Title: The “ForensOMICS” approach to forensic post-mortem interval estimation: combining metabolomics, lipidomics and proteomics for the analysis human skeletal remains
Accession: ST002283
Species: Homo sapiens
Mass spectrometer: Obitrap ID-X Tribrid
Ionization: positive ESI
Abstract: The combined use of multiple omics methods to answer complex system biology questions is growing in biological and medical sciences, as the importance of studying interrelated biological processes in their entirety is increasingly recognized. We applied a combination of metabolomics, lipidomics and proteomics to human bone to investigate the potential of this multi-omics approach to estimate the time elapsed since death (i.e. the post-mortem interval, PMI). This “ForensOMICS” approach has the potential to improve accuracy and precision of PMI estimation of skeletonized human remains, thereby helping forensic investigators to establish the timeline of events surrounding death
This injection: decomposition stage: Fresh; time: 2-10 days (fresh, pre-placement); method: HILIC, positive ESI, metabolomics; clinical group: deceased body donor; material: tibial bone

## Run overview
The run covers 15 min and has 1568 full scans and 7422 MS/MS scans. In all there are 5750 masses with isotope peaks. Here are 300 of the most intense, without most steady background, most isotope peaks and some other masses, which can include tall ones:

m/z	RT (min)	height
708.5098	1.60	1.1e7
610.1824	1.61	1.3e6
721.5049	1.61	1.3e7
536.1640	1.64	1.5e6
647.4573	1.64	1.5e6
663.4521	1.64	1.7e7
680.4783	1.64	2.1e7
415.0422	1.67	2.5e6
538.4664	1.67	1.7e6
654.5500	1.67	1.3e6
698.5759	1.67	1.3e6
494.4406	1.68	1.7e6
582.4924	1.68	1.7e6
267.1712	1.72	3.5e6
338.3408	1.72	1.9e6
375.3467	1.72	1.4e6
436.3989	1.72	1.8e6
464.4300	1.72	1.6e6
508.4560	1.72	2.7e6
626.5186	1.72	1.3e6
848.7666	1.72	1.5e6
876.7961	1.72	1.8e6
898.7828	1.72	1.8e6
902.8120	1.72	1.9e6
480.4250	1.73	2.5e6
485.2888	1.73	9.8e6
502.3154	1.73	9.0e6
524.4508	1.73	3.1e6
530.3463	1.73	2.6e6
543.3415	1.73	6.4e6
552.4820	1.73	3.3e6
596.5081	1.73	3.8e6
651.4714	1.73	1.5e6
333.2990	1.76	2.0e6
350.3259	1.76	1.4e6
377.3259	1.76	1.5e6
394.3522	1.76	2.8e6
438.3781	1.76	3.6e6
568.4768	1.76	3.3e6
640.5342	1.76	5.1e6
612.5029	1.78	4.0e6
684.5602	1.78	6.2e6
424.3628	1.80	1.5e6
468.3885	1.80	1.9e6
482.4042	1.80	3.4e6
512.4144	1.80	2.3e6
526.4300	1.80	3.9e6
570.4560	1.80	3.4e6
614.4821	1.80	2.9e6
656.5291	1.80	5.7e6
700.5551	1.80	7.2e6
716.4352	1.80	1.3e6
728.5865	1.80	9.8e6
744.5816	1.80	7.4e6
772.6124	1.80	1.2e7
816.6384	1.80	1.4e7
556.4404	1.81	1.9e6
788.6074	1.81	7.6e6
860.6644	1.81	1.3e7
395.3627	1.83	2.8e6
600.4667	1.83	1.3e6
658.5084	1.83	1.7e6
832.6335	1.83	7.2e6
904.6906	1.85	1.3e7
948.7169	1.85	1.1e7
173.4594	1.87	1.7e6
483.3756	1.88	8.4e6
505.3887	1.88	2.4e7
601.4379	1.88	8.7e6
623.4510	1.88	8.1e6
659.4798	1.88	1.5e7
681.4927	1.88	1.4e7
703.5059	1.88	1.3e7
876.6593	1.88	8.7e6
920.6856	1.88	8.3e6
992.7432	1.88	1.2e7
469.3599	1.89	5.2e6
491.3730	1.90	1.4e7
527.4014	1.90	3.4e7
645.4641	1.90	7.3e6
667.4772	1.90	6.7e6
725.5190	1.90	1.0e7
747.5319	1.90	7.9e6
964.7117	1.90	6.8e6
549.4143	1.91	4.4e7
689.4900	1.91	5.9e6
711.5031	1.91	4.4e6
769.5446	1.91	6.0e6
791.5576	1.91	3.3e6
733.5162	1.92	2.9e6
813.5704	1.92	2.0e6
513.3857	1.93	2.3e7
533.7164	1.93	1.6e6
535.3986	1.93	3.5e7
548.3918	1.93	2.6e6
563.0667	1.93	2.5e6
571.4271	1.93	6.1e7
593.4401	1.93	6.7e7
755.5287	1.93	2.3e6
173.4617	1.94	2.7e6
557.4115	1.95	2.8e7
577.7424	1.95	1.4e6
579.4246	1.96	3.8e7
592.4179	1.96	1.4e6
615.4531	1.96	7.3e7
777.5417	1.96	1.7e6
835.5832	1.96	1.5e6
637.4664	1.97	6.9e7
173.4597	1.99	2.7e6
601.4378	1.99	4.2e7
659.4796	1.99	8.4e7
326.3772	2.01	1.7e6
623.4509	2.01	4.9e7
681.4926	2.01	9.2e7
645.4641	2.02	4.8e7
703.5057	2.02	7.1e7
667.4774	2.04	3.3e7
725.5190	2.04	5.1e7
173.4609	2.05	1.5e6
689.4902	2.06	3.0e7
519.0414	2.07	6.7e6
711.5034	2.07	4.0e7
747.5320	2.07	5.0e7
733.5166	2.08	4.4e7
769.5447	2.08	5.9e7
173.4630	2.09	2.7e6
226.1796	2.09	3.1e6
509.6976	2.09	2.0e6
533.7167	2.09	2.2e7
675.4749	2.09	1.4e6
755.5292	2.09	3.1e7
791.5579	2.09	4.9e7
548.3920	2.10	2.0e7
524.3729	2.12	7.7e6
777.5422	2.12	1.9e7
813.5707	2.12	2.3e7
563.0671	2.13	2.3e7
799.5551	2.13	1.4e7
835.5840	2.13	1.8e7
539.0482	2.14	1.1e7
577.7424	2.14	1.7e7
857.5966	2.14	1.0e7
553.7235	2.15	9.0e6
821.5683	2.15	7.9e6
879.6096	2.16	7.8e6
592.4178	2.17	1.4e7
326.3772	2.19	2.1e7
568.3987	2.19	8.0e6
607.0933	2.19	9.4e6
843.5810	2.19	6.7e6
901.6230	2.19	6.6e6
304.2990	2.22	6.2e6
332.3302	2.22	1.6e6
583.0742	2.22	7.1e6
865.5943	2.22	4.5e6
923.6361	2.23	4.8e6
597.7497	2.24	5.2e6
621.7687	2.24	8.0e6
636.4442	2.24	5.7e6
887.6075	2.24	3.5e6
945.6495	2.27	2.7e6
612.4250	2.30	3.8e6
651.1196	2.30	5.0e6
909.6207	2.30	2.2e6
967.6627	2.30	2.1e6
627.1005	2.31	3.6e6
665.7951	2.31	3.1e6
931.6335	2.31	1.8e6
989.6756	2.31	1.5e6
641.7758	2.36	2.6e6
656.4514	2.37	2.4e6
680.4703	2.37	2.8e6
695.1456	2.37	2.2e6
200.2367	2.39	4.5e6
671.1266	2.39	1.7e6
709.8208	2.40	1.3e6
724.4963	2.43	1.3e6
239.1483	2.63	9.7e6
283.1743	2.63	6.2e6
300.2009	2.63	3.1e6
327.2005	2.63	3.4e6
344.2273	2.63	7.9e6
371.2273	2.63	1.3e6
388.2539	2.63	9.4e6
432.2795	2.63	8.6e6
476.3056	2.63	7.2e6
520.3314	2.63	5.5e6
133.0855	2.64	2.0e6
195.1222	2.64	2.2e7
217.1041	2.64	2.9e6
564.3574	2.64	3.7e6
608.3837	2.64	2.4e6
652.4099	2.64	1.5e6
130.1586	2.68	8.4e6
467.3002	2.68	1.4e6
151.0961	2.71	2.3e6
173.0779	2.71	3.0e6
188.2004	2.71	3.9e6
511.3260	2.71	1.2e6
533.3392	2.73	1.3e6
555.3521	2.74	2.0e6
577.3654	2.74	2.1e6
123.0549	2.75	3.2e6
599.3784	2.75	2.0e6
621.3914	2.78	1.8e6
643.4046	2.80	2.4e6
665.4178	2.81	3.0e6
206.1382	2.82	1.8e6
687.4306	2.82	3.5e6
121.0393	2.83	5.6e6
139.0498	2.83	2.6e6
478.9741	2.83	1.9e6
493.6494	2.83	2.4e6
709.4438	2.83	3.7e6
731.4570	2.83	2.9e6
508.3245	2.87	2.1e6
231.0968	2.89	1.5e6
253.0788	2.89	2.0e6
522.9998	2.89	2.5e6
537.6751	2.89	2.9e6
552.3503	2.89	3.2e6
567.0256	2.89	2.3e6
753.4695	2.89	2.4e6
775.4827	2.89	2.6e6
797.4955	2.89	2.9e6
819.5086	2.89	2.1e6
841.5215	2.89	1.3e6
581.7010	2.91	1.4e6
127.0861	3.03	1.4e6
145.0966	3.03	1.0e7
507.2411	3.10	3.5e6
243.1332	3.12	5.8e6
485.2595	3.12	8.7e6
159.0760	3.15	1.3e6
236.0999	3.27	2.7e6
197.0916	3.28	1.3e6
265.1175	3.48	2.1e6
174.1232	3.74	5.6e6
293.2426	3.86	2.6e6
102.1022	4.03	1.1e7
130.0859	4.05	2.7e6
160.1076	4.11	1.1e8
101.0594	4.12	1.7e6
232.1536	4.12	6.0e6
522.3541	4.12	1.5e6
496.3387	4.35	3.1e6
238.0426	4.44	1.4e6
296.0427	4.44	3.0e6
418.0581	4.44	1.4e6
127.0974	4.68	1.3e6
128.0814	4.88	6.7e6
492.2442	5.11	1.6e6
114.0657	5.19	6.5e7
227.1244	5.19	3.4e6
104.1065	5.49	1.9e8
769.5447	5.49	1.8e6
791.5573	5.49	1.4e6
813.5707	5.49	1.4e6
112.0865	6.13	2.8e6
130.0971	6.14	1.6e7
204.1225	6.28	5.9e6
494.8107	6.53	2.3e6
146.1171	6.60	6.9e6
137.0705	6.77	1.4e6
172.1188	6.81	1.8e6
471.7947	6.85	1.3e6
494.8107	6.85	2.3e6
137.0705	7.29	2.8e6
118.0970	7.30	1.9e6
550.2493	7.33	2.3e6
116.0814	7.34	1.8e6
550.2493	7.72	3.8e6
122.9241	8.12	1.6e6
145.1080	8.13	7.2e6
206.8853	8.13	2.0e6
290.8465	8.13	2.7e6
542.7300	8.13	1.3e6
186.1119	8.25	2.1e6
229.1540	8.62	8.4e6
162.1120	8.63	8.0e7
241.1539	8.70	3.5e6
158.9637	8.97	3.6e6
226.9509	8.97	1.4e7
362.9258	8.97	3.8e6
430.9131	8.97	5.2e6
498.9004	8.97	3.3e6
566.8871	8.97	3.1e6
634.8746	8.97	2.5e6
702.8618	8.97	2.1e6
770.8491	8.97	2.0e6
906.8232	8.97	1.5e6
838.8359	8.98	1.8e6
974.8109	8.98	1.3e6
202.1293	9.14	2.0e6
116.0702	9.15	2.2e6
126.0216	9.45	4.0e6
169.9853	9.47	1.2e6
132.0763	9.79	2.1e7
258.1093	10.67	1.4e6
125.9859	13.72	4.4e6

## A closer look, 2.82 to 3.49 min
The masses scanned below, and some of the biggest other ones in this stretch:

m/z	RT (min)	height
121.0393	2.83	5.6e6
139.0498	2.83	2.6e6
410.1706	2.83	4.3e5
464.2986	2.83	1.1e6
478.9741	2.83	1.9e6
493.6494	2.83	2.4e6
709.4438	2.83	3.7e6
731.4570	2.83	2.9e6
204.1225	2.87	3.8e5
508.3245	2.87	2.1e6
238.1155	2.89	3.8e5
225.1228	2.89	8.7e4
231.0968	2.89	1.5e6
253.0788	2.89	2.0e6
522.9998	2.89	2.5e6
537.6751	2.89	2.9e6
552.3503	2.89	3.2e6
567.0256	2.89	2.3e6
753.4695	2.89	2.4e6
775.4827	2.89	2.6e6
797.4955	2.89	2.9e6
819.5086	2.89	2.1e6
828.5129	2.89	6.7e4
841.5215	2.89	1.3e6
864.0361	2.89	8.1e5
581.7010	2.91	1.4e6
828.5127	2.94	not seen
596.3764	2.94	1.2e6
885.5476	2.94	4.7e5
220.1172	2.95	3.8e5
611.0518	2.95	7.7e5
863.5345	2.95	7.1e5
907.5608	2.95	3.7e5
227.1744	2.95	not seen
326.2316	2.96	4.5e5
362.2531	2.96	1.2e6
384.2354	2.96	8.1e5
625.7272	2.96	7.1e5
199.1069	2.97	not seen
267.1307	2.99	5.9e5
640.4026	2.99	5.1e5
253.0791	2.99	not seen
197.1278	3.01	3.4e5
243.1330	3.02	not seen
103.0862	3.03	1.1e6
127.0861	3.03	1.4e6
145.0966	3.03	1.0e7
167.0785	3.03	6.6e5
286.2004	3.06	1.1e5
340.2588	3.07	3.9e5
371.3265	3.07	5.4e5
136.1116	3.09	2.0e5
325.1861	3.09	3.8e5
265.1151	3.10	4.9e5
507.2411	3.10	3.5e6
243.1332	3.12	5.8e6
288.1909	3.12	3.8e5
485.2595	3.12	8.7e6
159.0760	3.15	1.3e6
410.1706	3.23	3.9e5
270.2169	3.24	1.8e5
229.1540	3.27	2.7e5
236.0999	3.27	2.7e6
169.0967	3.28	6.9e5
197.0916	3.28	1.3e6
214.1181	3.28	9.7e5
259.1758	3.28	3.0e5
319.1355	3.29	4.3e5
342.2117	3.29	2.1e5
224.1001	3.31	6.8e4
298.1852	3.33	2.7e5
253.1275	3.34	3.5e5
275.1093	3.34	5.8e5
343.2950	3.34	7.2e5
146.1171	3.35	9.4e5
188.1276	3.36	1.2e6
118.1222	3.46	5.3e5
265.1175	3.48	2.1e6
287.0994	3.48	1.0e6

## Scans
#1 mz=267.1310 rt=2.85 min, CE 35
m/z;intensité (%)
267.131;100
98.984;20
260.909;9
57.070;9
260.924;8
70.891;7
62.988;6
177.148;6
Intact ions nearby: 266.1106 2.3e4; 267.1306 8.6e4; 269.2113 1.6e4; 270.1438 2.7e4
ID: Ion formula probably C11H20N2NaO4+. This scan alone may not settle the call. (p = 0.87).
Peak formulas, by exact mass: 57.070 = C4H9+ | 267.131 = C11H20N2NaO4+ (precursor)

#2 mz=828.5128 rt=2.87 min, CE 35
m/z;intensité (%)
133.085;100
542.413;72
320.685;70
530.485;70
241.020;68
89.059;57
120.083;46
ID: Ion formula probably C36H78NO19+. This scan alone may not settle the call.

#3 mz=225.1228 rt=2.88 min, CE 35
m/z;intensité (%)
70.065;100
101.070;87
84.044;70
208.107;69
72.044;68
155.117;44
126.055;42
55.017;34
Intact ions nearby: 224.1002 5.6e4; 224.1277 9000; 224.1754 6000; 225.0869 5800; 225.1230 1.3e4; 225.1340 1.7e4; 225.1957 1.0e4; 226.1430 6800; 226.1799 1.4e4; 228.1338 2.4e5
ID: Ion formula probably C11H17N2O3+. (p = 0.64) The spectrum may be mixed.
Peak formulas, by exact mass: 55.017 = C3H3O+ | 70.065 = C4H8N+ | 72.044 = C3H6NO+ | 84.044 = C4H6NO+ | 101.070 = C4H9N2O+ | 126.055 = C6H8NO2+ (C5H9NO lost) | 155.117 = C8H15N2O+ (C3H2O2 lost)

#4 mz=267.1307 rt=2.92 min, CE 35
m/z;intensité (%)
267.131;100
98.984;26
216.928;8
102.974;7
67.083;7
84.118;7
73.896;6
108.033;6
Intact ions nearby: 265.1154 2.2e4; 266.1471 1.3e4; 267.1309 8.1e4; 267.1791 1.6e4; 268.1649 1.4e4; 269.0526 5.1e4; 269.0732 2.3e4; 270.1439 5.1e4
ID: Ion formula probably C11H20N2NaO4+. This scan alone may not settle the call.

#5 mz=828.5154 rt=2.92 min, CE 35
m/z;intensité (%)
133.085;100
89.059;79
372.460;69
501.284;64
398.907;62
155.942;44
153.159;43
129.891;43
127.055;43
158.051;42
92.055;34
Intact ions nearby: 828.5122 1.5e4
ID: Ion formula probably C36H78NO19+. This scan alone may not settle the call. Some main peaks are unassigned, so the spectrum may be mixed.

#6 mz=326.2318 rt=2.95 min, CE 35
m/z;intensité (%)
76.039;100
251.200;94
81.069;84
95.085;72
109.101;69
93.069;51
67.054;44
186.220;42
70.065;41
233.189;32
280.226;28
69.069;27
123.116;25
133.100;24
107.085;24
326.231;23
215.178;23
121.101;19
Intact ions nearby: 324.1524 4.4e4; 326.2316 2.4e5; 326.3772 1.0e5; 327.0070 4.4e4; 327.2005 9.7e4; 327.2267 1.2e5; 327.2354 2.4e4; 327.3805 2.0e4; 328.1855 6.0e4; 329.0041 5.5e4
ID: The ion is C18H32NO4+. (p = 1.00). Likely class: Carboxylic acids and derivatives.
Peak formulas, by exact mass: 67.054 = C5H7+ | 69.069 = C5H9+ | 70.065 = C4H8N+ | 76.039 = C2H6NO2+ | 81.069 = C6H9+ | 93.069 = C7H9+ | 95.085 = C7H11+ | 107.085 = C8H11+ | 109.101 = C8H13+ | 121.101 = C9H13+ | 123.116 = C9H15+ | 133.100 = C10H13+ | 186.220 = C12H28N+ | 215.178 = C16H23+ | 233.189 = C16H25O+ (C2H7NO3 lost) | 251.200 = C16H27O2+ (C2H5NO2 lost) | 280.226 = C17H30NO2+ (CH2O2 lost) | 326.231 = C18H32NO4+ (precursor)

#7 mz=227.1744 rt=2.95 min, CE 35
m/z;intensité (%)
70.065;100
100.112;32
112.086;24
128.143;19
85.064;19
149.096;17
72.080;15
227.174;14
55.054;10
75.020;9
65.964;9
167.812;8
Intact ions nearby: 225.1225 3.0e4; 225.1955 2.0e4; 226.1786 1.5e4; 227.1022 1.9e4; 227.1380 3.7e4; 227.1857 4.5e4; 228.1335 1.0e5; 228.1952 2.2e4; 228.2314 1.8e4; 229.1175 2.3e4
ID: Likely formula C12H22N2O2 ([M+H]+, ion C12H23N2O2+). (p = 0.84).
Peak formulas, by exact mass: 55.054 = C4H7+ | 70.065 = C4H8N+ | 72.080 = C4H10N+ | 85.064 = C5H9O+ | 100.112 = C6H14N+ | 128.143 = C8H18N+ (C4H5NO2 lost) | 149.096 = C10H13O+ | 227.174 = C12H23N2O2+ (precursor)

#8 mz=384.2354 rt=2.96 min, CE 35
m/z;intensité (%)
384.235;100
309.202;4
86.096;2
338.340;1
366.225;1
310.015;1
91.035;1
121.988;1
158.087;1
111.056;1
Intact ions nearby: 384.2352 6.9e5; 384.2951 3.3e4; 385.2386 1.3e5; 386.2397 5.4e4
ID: Likely formula C18H35NO6 ([M+Na]+, ion C18H35NNaO6+). This ion alone may not settle the call. (p = 0.92).
Peak formulas, by exact mass: 86.096 = C5H12N+ | 309.202 = C16H30NaO4+ (C2H5NO2 lost) | 366.225 = C18H33NNaO5+ (H2O lost) | 384.235 = C18H35NNaO6+ (precursor)

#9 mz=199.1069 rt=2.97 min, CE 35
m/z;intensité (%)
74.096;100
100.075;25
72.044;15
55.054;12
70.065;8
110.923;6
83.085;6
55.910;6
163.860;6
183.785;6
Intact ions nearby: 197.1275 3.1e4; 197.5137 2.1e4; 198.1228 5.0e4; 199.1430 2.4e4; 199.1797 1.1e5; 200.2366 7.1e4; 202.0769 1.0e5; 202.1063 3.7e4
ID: Likely formula C9H14N2O3 ([M+H]+, ion C9H15N2O3+). (p = 0.75).
Peak formulas, by exact mass: 55.054 = C4H7+ | 70.065 = C4H8N+ | 72.044 = C3H6NO+ | 74.096 = C4H12N+ | 83.085 = C6H11+ | 100.075 = C5H10NO+ (C4H5NO2 lost)

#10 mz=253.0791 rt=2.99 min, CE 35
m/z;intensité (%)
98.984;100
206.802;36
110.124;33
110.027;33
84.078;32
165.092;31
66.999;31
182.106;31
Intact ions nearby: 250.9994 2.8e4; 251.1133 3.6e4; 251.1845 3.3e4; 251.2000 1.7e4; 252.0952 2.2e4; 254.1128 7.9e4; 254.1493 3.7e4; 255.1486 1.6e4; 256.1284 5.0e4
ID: The ion is C9H14N2NaO5+. This ion alone may not settle the call.

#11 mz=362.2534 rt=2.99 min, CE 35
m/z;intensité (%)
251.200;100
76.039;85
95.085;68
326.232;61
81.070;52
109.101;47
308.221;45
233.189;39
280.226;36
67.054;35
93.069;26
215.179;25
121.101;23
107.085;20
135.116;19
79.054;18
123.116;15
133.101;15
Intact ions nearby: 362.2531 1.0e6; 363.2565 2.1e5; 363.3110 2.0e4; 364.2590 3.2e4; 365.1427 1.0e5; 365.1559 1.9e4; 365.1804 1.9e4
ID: Elutes with scan 8, and together they fit one molecule, C18H35NO6, as [M+Na]+ there and [M+H]+ here. So this ion is probably C18H36NO6+.
Candidates for C18H35NO6 [M+H]+, with the chance of each: O=C(O)CNC(=O)CCCCCCCC(O)C(O)CCCCCCO (in silico) (16%) | something else (84%)
Peak formulas, by exact mass: 67.054 = C5H7+ | 76.039 = C2H6NO2+ | 79.054 = C6H7+ | 81.070 = C6H9+ | 93.069 = C7H9+ | 95.085 = C7H11+ | 107.085 = C8H11+ | 109.101 = C8H13+ | 121.101 = C9H13+ | 123.116 = C9H15+ | 133.101 = C10H13+ | 135.116 = C10H15+ | 215.179 = C16H23+ | 233.189 = C16H25O+ | 251.200 = C16H27O2+ | 280.226 = C17H30NO2+ | 308.221 = C18H30NO3+ (3 H2O lost) | 326.232 = C18H32NO4+ (2 H2O lost)

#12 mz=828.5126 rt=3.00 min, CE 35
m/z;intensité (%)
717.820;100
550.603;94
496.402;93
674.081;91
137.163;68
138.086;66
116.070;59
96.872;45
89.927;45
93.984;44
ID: Ion formula probably C36H78NO19+. This scan alone may not settle the call. Some main peaks are unassigned, so the spectrum may be mixed.

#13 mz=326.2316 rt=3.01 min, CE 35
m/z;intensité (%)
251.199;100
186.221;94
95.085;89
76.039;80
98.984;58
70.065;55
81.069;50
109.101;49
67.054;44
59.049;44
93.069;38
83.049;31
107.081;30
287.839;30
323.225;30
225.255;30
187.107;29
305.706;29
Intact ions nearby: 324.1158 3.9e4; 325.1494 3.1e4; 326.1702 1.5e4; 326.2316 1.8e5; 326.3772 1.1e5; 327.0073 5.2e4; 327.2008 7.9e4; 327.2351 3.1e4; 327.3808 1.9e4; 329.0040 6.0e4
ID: Tentatively the lipid FA 16:2;O amide of glycine (C18H31NO4, [M+H]+). (p = 0.51).
Peak formulas, by exact mass: 59.049 = C3H7O+ | 67.054 = C5H7+ | 70.065 = C4H8N+ | 76.039 = C2H6NO2+ | 81.069 = C6H9+ | 83.049 = C5H7O+ | 93.069 = C7H9+ | 95.085 = C7H11+ | 109.101 = C8H13+ | 186.221 = C12H28N+ | 251.199 = C16H27O2+ (C2H5NO2 lost)

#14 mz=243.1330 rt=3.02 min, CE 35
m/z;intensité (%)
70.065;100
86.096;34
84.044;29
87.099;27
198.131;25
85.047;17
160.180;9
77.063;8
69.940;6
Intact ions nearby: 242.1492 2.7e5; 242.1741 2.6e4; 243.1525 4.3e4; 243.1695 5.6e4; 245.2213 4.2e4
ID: Ion formula probably C11H19N2O4+. (p = 0.85). Likely class: Carboxylic acids and derivatives.
Peak formulas, by exact mass: 70.065 = C4H8N+ | 84.044 = C4H6NO+ | 86.096 = C5H12N+

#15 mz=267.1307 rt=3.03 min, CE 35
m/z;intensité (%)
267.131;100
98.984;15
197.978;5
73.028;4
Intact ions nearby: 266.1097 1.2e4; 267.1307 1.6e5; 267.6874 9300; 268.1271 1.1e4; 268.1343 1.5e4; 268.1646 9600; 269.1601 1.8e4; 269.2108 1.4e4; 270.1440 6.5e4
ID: Ion formula probably C11H20N2NaO4+. This scan alone may not settle the call. (p = 0.87).
Peak formulas, by exact mass: 73.028 = C3H5O2+ | 267.131 = C11H20N2NaO4+ (precursor)

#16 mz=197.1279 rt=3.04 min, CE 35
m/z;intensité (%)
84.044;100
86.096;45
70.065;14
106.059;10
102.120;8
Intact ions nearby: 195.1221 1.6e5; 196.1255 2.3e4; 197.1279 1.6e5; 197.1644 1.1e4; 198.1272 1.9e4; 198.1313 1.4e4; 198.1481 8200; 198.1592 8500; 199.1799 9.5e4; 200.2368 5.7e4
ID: [M+H]+ of C10H16N2O2; a weak lead is Fasoracetam, O=C1CCC(C(=O)N2CCCCC2)N1 or something close to it. (p = 0.65).
Candidates, with the chance of each: Fasoracetam, O=C1CCC(C(=O)N2CCCCC2)N1 as [M+H]+ (34%) | 4-amino-5-oxo-5-piperidin-1-ylpentanoic acid, NC(CCC(=O)O)C(=O)N1CCCCC1 as [M+H-H2O]+ (14%) | something else (52%)
Peak formulas, by exact mass: 70.065 = C4H8N+ | 84.044 = C4H6NO+ | 86.096 = C5H12N+

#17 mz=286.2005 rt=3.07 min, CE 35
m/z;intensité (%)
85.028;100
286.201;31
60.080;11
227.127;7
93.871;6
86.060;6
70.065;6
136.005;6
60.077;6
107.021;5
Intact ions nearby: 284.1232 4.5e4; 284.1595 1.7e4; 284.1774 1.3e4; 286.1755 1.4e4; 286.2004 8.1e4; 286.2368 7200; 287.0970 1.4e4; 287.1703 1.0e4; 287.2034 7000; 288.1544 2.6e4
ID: [M+H]+ of CAR 8:1, C15H27NO4 (rule-based lipid annotation).
Peak formulas, by exact mass: 60.080 = C3H10N+ | 70.065 = C4H8N+ | 85.028 = C4H5O2+ | 86.060 = C4H8NO+ | 227.127 = C12H19O4+ (C3H9N lost) | 286.201 = C15H28NO4+ (precursor)

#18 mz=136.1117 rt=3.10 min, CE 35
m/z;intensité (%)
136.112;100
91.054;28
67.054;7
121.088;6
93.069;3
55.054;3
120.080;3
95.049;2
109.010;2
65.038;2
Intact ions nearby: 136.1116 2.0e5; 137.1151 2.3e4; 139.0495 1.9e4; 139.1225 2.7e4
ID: The ion is C9H14N+. (p = 1.00).
Peak formulas, by exact mass: 55.054 = C4H7+ (C5H7N lost) | 65.038 = C5H5+ (C4H9N lost) | 67.054 = C5H7+ (C4H7N lost) | 91.054 = C7H7+ (C2H7N lost) | 93.069 = C7H9+ (C2H5N lost) | 120.080 = C8H10N+ (CH4 lost) | 121.088 = C8H11N+• | 136.112 = C9H14N+ (precursor)

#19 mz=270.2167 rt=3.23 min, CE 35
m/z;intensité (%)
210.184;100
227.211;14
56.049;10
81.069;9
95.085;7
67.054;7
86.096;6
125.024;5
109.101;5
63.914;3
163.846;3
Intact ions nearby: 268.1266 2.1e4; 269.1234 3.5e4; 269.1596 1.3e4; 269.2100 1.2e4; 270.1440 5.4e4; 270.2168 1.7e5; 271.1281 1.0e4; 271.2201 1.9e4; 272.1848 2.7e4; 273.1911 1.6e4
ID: Likely formula C14H27N3O2 ([M+H]+, ion C14H28N3O2+). (p = 0.88).
Peak formulas, by exact mass: 56.049 = C3H6N+ | 67.054 = C5H7+ | 81.069 = C6H9+ | 86.096 = C5H12N+ | 95.085 = C7H11+ | 109.101 = C8H13+ | 210.184 = C13H24NO+ (CH4N2O lost) | 227.211 = C13H27N2O+ (HNCO lost)

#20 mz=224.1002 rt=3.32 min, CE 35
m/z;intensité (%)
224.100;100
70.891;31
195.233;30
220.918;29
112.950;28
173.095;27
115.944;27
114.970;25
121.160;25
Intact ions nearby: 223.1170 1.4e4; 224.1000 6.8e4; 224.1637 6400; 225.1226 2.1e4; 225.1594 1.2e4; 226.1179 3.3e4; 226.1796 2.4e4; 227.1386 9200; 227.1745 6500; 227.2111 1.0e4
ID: Ion formula probably C8H15N3NaO3+. This ion alone may not settle the call. Some main peaks are unassigned, so the spectrum may be mixed.

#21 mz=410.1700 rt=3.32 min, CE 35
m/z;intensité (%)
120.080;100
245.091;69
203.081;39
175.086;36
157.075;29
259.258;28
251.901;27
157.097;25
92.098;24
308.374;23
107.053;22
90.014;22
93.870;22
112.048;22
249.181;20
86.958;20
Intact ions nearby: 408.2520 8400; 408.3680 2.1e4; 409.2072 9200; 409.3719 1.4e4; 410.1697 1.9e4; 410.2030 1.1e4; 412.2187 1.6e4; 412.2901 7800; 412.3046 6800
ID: Formula candidates: C22H24N3O5+, score 0.14.

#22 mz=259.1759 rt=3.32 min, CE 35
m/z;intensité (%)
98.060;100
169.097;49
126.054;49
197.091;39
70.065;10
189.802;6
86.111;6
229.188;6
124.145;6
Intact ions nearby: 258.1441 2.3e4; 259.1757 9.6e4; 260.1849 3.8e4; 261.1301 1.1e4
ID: Ion formula probably C11H23N4O3+. (p = 0.77).
Peak formulas, by exact mass: 70.065 = C4H8N+ | 98.060 = C5H8NO+ | 126.054 = C6H8NO2+ | 169.097 = C8H13N2O2+ (C3H10N2O lost)

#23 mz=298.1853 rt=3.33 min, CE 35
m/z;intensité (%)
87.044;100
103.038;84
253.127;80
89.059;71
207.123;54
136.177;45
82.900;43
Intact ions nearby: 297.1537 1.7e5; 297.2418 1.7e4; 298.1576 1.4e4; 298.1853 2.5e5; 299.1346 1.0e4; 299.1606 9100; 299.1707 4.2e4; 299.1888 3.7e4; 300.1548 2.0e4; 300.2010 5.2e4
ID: Likely formula C12H24O7 ([M+NH4]+, ion C12H28NO7+). (p = 0.87).
Peak formulas, by exact mass: 87.044 = C4H7O2+ | 89.059 = C4H9O2+ | 103.038 = C4H7O3+ | 207.123 = C9H19O5+ (C3H9NO2 lost) | 253.127 = C10H21O7+ (C2H7N lost)

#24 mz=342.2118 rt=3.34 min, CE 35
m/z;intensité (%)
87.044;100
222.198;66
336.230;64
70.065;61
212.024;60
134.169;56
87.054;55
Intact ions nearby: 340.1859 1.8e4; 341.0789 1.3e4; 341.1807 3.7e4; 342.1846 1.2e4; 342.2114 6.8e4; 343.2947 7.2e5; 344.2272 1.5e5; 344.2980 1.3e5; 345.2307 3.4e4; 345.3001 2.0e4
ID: Ion formula probably C14H32NO8+. This scan alone may not settle the call. Some main peaks are unassigned, so the spectrum may be mixed.

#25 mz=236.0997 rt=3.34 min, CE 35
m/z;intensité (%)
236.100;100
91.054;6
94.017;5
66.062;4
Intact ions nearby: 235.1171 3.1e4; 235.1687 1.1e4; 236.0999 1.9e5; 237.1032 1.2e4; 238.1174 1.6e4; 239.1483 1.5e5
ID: Ion formula probably C9H15N3NaO3+. This scan alone may not settle the call. (p = 0.80).
Peak formulas, by exact mass: 91.054 = C7H7+ | 94.017 = C4H2N2O+• | 236.100 = C9H15N3NaO3+ (precursor)

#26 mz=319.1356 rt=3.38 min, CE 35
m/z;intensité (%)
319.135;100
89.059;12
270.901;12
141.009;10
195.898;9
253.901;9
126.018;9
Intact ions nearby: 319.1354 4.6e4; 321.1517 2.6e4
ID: The ion is C12H24NaO8+. This ion alone may not settle the call.

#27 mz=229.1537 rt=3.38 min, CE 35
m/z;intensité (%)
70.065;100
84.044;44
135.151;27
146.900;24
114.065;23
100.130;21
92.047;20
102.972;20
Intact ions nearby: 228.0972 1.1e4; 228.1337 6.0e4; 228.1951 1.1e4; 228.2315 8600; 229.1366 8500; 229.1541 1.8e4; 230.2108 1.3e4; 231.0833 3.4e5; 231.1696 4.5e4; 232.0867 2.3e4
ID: Ion formula probably C11H21N2O3+. This scan alone may not settle the call. (p = 0.87).
Peak formulas, by exact mass: 70.065 = C4H8N+ | 84.044 = C4H6NO+

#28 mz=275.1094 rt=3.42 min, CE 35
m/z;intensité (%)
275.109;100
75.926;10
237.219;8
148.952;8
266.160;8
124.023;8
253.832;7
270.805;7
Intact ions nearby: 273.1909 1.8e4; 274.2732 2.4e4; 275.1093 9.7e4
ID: Ion formula probably C10H20NaO7+. This scan alone may not settle the call.

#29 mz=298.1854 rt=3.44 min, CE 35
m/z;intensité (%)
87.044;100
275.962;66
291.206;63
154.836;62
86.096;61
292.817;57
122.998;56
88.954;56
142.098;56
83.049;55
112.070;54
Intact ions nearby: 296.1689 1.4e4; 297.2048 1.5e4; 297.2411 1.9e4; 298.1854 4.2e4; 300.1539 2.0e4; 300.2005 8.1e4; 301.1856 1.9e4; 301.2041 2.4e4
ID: The ion is C12H28NO7+. This scan alone may not settle the call. Some main peaks are unassigned, so the spectrum may be mixed.

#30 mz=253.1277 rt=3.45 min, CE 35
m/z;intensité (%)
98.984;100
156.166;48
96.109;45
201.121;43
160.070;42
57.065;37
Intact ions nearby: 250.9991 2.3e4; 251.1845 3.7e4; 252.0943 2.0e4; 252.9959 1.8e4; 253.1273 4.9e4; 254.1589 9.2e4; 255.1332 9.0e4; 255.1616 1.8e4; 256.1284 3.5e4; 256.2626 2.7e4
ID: Elutes with scan 23, whose fragments include this mass, so it may be a piece broken off in the ion source. Going by this scan only: The ion is C10H21O7+. This scan alone may not settle the call. Some main peaks are unassigned, so the spectrum may be mixed.

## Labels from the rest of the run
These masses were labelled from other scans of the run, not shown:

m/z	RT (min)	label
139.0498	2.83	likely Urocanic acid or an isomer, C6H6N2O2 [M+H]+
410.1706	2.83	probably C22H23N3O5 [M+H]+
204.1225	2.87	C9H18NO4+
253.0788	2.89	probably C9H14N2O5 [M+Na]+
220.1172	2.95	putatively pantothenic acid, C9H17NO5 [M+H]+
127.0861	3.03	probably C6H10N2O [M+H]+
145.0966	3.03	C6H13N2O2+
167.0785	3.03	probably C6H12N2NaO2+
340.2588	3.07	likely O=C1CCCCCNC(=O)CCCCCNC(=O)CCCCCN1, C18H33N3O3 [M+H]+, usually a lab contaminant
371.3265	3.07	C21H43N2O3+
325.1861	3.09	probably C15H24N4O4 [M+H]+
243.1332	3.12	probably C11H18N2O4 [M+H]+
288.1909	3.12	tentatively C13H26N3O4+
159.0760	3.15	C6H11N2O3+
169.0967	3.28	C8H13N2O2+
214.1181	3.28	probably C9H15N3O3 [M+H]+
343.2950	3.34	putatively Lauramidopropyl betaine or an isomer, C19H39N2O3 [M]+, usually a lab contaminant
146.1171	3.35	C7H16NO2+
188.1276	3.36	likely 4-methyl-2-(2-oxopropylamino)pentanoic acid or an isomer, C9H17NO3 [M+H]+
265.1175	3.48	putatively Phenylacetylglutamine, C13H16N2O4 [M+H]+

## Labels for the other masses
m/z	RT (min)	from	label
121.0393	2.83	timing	probably [M+H-H2O]+ of the molecule that gives 139.0498 (likely Urocanic acid or an isomer)
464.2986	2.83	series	probably an ethoxylated polymer, one of a series 44.026 Da apart in neutral mass
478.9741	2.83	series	probably an ethoxylated polymer, one of a series 44.026 Da apart in neutral mass
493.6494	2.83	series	probably an ethoxylated polymer, one of a series 44.026 Da apart in neutral mass
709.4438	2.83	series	probably an ethoxylated polymer, one of a series 44.026 Da apart in neutral mass
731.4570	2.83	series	probably an ethoxylated polymer, one of a series 44.026 Da apart in neutral mass
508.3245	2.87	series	probably an ethoxylated polymer, one of a series 44.026 Da apart in neutral mass
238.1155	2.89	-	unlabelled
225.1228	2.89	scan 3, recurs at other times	tentatively C11H17N2O3+ (the spectrum may be mixed) (perhaps background, or a peak's tail)
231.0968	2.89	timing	probably [M+H]+ of the molecule that gives 253.0788 (C9H14N2O5)
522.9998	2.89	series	probably an ethoxylated polymer, one of a series 44.026 Da apart in neutral mass
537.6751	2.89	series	probably an ethoxylated polymer, one of a series 44.026 Da apart in neutral mass
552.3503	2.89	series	probably an ethoxylated polymer, one of a series 44.026 Da apart in neutral mass
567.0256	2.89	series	probably an ethoxylated polymer, one of a series 44.026 Da apart in neutral mass
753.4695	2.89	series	probably an ethoxylated polymer, one of a series 44.026 Da apart in neutral mass
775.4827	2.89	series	probably an ethoxylated polymer, one of a series 44.026 Da apart in neutral mass
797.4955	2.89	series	probably an ethoxylated polymer, one of a series 44.026 Da apart in neutral mass
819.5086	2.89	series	probably an ethoxylated polymer, one of a series 44.026 Da apart in neutral mass
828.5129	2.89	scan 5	tentatively C36H78NO19+ (the spectrum may be mixed)
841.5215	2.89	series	probably an ethoxylated polymer, one of a series 44.026 Da apart in neutral mass
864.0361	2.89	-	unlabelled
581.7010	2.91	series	probably an ethoxylated polymer, one of a series 44.026 Da apart in neutral mass
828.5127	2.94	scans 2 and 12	tentatively C36H78NO19+ (not in the survey scan, so doubtful)
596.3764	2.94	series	probably an ethoxylated polymer, one of a series 44.026 Da apart in neutral mass
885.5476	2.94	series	probably an ethoxylated polymer, one of a series 44.026 Da apart in neutral mass
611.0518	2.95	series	probably an ethoxylated polymer, one of a series 44.026 Da apart in neutral mass
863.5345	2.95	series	probably an ethoxylated polymer, one of a series 44.026 Da apart in neutral mass
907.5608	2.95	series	probably an ethoxylated polymer, one of a series 44.026 Da apart in neutral mass
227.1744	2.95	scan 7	probably C12H22N2O2 [M+H]+ (not in the survey scan, so doubtful)
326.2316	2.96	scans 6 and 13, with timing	tentatively FA 16:2;O amide of glycine, C18H31NO4 [M+H]+, though it may just be [M+H-2H2O]+ of the molecule that gives 362.2531 (C18H35NO6)
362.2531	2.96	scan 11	probably C18H35NO6 [M+H]+
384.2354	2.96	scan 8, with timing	probably [M+Na]+ of the molecule that gives 362.2531 (C18H35NO6)
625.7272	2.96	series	probably an ethoxylated polymer, one of a series 44.026 Da apart in neutral mass
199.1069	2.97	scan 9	probably C9H14N2O3 [M+H]+ (not in the survey scan, so doubtful)
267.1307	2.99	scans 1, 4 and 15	tentatively C11H20N2NaO4+
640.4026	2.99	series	probably an ethoxylated polymer, one of a series 44.026 Da apart in neutral mass
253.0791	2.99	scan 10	probably C9H14N2NaO5+ (not in the survey scan, so doubtful)
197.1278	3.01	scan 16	tentatively Fasoracetam or an isomer, C10H16N2O2 [M+H]+
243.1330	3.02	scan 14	tentatively C11H19N2O4+ (not in the survey scan, so doubtful)
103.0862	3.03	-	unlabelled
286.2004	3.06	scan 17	CAR 8:1, C15H27NO4 [M+H]+
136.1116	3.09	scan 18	C9H14N+
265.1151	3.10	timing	probably [M+Na]+ of the molecule that gives 243.1332 (C11H18N2O4)
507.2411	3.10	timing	probably [2M+Na]+ of the molecule that gives 243.1332 (C11H18N2O4)
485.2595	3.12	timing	probably [2M+H]+ of the molecule that gives 243.1332 (C11H18N2O4)
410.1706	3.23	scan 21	unlabelled
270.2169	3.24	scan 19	probably C14H27N3O2 [M+H]+
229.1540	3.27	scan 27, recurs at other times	tentatively C11H21N2O3+ (perhaps background, or a peak's tail)
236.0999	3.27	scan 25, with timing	probably [M+Na]+ of the molecule that gives 214.1181 (C9H15N3O3)
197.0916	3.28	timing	probably [M+H-NH3]+ of the molecule that gives 214.1181 (C9H15N3O3)
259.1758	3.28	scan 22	tentatively C11H23N4O3+
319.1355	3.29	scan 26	probably C12H24NaO8+
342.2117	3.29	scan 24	tentatively C14H32NO8+ (the spectrum may be mixed)
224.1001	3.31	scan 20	tentatively C8H15N3NaO3+ (the spectrum may be mixed)
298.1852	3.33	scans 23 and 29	probably C12H24O7 [M+NH4]+
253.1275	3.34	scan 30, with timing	C10H21O7+, probably an in-source fragment of the molecule that gives 298.1852 (C12H24O7)
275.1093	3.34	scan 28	tentatively C10H20NaO7+
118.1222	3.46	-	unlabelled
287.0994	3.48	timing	probably [M+Na]+ of the molecule that gives 265.1175 (putatively Phenylacetylglutamine)

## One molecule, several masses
- At 2.83 min, 2 masses probably come from one molecule, likely Urocanic acid or an isomer (C6H6N2O2): 139.0498 [M+H]+ and 121.0393 [M+H-H2O]+.
- At 2.89 min, 2 masses probably come from one molecule, C9H14N2O5: 253.0788 [M+Na]+ and 231.0968 [M+H]+.
- At 2.96 min, 2 masses probably come from one molecule, C18H35NO6: 362.2531 [M+H]+ and 384.2354 [M+Na]+.
- At 3.12 min, 4 masses probably come from one molecule, C11H18N2O4: 243.1332 [M+H]+, 265.1151 [M+Na]+, 485.2595 [2M+H]+ and 507.2411 [2M+Na]+.
- At 3.28 min, 3 masses probably come from one molecule, C9H15N3O3: 214.1181 [M+H]+, 236.0999 [M+Na]+ and 197.0916 [M+H-NH3]+.
- At 3.33 min, 2 masses probably come from one molecule, C12H24O7: 298.1852 [M+NH4]+ and 253.1275 fragment.
- At 3.48 min, 2 masses probably come from one molecule, putatively Phenylacetylglutamine (C13H16N2O4): 265.1175 [M+H]+ and 287.0994 [M+Na]+.